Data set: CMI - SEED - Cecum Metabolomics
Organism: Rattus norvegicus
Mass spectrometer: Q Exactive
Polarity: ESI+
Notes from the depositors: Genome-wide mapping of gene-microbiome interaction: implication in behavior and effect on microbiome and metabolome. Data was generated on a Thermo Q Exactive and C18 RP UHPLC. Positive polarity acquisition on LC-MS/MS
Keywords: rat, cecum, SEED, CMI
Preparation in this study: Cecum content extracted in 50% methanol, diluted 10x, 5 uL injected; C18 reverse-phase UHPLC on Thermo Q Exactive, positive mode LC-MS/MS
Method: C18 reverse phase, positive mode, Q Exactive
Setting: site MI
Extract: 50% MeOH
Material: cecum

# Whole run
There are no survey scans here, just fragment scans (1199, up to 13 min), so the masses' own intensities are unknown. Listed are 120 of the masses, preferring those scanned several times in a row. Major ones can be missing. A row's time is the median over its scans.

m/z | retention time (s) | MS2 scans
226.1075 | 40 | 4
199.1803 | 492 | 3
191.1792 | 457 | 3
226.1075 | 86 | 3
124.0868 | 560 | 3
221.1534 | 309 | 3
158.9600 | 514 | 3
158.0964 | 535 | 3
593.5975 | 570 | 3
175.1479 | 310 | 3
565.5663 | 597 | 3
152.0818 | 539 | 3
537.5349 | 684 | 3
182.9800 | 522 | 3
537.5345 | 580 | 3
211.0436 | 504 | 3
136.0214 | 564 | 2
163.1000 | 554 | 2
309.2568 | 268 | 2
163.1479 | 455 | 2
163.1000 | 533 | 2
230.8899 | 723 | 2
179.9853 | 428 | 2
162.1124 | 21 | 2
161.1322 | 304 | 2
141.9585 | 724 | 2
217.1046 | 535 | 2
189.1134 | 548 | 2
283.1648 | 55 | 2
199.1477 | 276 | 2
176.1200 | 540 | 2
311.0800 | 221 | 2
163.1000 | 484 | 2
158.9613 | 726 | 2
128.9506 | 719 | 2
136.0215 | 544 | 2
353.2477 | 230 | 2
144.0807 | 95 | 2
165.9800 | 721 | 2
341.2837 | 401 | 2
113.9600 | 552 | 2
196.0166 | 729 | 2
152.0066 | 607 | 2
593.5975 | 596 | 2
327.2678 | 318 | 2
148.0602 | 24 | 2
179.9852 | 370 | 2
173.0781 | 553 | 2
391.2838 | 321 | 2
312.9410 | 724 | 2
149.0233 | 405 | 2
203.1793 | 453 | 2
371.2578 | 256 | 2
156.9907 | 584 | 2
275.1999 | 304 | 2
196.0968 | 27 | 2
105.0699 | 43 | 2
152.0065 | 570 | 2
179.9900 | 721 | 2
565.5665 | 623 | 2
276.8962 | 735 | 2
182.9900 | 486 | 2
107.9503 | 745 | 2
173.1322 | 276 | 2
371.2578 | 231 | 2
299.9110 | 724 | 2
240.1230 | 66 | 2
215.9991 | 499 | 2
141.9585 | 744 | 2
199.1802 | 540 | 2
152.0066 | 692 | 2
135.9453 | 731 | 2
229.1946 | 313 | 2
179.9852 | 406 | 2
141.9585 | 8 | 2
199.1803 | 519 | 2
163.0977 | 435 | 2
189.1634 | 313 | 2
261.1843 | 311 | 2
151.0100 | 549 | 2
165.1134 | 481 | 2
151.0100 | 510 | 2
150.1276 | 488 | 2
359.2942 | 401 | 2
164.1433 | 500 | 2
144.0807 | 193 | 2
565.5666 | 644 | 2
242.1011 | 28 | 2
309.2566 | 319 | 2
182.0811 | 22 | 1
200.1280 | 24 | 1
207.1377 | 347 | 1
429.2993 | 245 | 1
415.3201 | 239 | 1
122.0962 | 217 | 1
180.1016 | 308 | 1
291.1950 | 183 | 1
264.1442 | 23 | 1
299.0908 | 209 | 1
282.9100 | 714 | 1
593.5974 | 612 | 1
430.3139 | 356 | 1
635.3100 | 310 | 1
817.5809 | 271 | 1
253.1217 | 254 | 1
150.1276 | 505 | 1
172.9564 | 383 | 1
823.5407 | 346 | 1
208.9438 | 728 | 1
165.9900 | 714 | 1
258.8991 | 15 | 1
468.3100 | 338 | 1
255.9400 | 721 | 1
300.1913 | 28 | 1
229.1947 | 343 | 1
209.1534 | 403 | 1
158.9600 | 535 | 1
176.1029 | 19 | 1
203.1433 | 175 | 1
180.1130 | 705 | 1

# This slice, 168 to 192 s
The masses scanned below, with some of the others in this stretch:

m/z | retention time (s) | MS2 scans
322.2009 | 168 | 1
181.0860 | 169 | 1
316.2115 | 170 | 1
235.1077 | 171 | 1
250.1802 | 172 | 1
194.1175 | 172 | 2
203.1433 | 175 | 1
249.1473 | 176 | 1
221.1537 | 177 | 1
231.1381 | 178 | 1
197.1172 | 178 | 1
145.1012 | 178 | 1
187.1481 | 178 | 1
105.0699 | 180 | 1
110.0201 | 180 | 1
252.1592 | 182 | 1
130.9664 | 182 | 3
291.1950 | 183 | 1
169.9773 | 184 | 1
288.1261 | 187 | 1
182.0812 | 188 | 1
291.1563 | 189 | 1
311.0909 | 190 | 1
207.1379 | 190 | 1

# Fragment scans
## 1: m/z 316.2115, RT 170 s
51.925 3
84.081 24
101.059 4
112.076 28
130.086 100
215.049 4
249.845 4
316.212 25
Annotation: Fragment formulas: 130.086 C6H12NO2+, 112.076 C6H10NO+, 84.081 C5H10N+. C16H30NO5+; most likely C16H29NO5 as [M+H]+. No structure assigned. Confidence 0.73.

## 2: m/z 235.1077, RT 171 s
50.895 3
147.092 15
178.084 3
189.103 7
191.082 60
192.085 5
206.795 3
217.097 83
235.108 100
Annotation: Neutral losses: H2O to 217.097. Fragment formulas: 217.097 C12H13N2O2+, 191.082 C10H11N2O2+, 189.103 C11H13N2O+, 147.092 C9H11N2+. [M+H]+ of C12H14N2O3; best candidate, uncertain: 4-(2-hydroxyethyl)-6,7-dimethyl-1H-quinoxaline-2,3-dione, Cc1cc2[nH]c(=O)c(=O)n(CCO)c2cc1C. Confidence 0.55.
Possible structures for C12H14N2O3 [M+H]+ (probability): 4-(2-hydroxyethyl)-6,7-dimethyl-1H-quinoxaline-2,3-dione, Cc1cc2[nH]c(=O)c(=O)n(CCO)c2cc1C: 0.55; none of these: 0.45

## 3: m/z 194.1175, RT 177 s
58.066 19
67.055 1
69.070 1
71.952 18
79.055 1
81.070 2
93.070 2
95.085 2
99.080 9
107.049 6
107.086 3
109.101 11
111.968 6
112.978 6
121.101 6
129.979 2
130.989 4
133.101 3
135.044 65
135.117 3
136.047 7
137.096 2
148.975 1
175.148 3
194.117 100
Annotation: Neutral losses: C3H9N to 135.044. Assigned product ions: 135.044 C8H7O2+, 109.101 C8H13+, 58.066 C3H8N+. C11H16NO2+; most likely C11H16NO2 as [M]+. No structure assigned. Confidence 0.78.
Possible structures for C11H16NO2 [M]+ (probability): (4-carboxyphenyl)methyl-trimethylazanium, C[N+](C)(C)Cc1ccc(C(=O)O)cc1: 0.48; (3-carboxyphenyl)methyl-trimethylazanium, C[N+](C)(C)Cc1cccc(C(=O)O)c1: 0.03; none of these: 0.49

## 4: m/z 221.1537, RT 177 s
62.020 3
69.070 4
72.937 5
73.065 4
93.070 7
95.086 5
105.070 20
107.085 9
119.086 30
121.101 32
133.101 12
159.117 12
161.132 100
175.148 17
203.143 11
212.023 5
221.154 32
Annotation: Fragments: 161.132 C12H17+, 121.101 C9H13+, 119.086 C9H11+, 105.070 C8H9+. The ion is C14H21O2+. Confidence 1.00.

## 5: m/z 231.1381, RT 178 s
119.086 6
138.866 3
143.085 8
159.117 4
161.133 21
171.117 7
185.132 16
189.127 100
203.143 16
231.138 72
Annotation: Peaks explained: 203.143 C14H19O+, 189.127 C13H17O+, 185.132 C14H17+, 161.133 C12H17+. The ion is C15H19O2+. Confidence 1.00.

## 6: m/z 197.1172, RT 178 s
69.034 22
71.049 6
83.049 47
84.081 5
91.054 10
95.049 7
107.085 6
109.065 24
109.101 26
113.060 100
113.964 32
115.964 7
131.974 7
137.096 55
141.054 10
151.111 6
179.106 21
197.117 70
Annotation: Assigned product ions: 137.096 C9H13O+, 113.060 C6H9O2+, 109.101 C8H13+, 109.065 C7H9O+, 83.049 C5H7O+, 69.034 C4H5O+. The ion is C11H17O3+. Confidence 0.99.

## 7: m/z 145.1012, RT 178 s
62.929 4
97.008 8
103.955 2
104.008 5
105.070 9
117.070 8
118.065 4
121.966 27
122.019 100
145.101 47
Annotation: The ion is C11H13+. A better scan would help confirm this. Much of the strong signal is not assigned to this ion.

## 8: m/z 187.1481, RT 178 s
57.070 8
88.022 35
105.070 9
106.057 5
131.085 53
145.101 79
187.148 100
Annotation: Fragment formulas: 145.101 C11H13+, 131.085 C10H11+. The ion is C14H19+. Confidence 1.00.

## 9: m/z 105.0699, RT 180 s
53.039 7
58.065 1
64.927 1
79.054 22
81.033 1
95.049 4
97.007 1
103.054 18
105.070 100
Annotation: Assigned product ions: 79.054 C6H7+, 53.039 C4H5+. The ion is C8H9+. Confidence 1.00.

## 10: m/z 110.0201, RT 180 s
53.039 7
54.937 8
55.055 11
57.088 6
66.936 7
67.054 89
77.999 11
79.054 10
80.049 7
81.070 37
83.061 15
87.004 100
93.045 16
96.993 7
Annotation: Reads as inorganic or metal-containing ion. A better scan would help confirm this. Confidence 0.90.

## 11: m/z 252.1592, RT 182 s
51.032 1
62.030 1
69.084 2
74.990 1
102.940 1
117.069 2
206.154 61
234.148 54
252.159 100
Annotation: Neutral losses: H2O to 234.148, CH2O2 to 206.154. Fragments: 234.148 C14H20NO2+, 206.154 C13H20NO+. [M+H]+ of C14H21NO3; best candidate, uncertain: CC(C)C(NC(C)C(O)c1ccccc1)C(=O)O. Confidence 0.61. Likely class: Carboxylic acids and derivatives.
Possible structures for C14H21NO3 [M+H]+ (probability): CC(C)C(NC(C)C(O)c1ccccc1)C(=O)O: 0.61; none of these: 0.39

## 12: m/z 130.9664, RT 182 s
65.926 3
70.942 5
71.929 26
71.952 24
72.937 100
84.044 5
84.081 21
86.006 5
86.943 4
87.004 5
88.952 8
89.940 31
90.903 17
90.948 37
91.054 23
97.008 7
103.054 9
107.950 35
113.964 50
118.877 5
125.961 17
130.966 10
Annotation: Reads as inorganic or metal-containing ion. Confidence 0.80.

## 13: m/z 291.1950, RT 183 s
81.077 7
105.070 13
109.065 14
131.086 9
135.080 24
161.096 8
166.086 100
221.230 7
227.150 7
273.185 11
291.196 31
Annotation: Neutral losses: H2O to 273.185. Ion formula probably C18H27O3+. Much of the strong signal is not assigned to this ion.

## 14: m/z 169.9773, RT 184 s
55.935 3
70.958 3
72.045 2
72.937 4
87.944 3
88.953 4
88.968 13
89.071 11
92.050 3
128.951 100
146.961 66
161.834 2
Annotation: Reads as inorganic or metal-containing ion. Confidence 0.80.

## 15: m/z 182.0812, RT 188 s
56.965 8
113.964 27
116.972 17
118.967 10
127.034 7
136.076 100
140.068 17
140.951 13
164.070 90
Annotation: Neutral losses: H2O to 164.070, CH2O2 to 136.076. Peaks explained: 164.070 C9H10NO2+, 136.076 C8H10NO+. C9H12NO3+; most likely C9H11NO3 as [M+H]+. No structure assigned. Confidence 0.88.
Possible structures for C9H11NO3 [M+H]+ (probability): Tyrosine, NC(Cc1ccc(O)cc1)C(=O)O: 0.13; none of these: 0.87

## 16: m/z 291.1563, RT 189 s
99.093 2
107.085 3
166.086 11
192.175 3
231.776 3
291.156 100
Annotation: Ion formula probably C15H24NaO4+. A better scan would help confirm this.

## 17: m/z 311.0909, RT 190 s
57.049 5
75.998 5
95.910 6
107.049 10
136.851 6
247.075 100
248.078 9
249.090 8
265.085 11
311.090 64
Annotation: Fragments: 265.085 C17H13O3+, 249.090 C17H13O2+, 247.075 C17H11O2+, 107.049 C7H7O+. The ion is C18H15O5+. Confidence 1.00.

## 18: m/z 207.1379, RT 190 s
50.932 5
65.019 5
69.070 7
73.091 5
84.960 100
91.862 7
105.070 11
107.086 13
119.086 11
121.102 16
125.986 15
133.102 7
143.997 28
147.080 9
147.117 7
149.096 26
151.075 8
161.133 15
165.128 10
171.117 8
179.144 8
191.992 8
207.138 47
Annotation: Neutral losses: C2H2O to 165.128, CH2O2 to 161.133. Fragments: 161.133 C12H17+, 149.096 C10H13O+, 121.102 C9H13+, 107.086 C8H11+. Ion formula probably C13H19O2+.

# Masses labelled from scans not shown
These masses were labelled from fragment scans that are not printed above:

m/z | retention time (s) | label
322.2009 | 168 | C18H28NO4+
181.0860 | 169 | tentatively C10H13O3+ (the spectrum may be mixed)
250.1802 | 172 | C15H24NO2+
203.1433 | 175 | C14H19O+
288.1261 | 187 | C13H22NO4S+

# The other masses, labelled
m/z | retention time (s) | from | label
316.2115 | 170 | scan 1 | probably C16H29NO5 [M+H]+
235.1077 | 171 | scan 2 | tentatively 4-(2-hydroxyethyl)-6,7-dimethyl-1H-quinoxaline-2,3-dione, C12H14N2O3 [M+H]+
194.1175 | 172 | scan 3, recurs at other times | probably C11H16NO2 [M]+ (perhaps background, or a peak's tail)
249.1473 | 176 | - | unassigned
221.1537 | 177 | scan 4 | C14H21O2+
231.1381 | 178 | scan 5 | C15H19O2+
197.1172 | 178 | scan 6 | C11H17O3+
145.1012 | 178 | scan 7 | probably C11H13+ (the spectrum may be mixed)
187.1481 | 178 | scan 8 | C14H19+
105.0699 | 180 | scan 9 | C8H9+
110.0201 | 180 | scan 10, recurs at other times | probably an inorganic or metal-containing ion (perhaps background, or a peak's tail)
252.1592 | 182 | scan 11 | tentatively CC(C)C(NC(C)C(O)c1ccccc1)C(=O)O, C14H21NO3 [M+H]+
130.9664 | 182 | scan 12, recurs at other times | probably an inorganic or metal-containing ion (perhaps background, or a peak's tail)
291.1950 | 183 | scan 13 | tentatively C18H27O3+ (the spectrum may be mixed)
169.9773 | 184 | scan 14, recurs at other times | probably an inorganic or metal-containing ion (perhaps background, or a peak's tail)
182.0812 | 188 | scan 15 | probably C9H11NO3 [M+H]+
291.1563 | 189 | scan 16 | tentatively C15H24NaO4+
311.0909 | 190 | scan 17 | C18H15O5+
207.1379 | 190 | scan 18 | tentatively C13H19O2+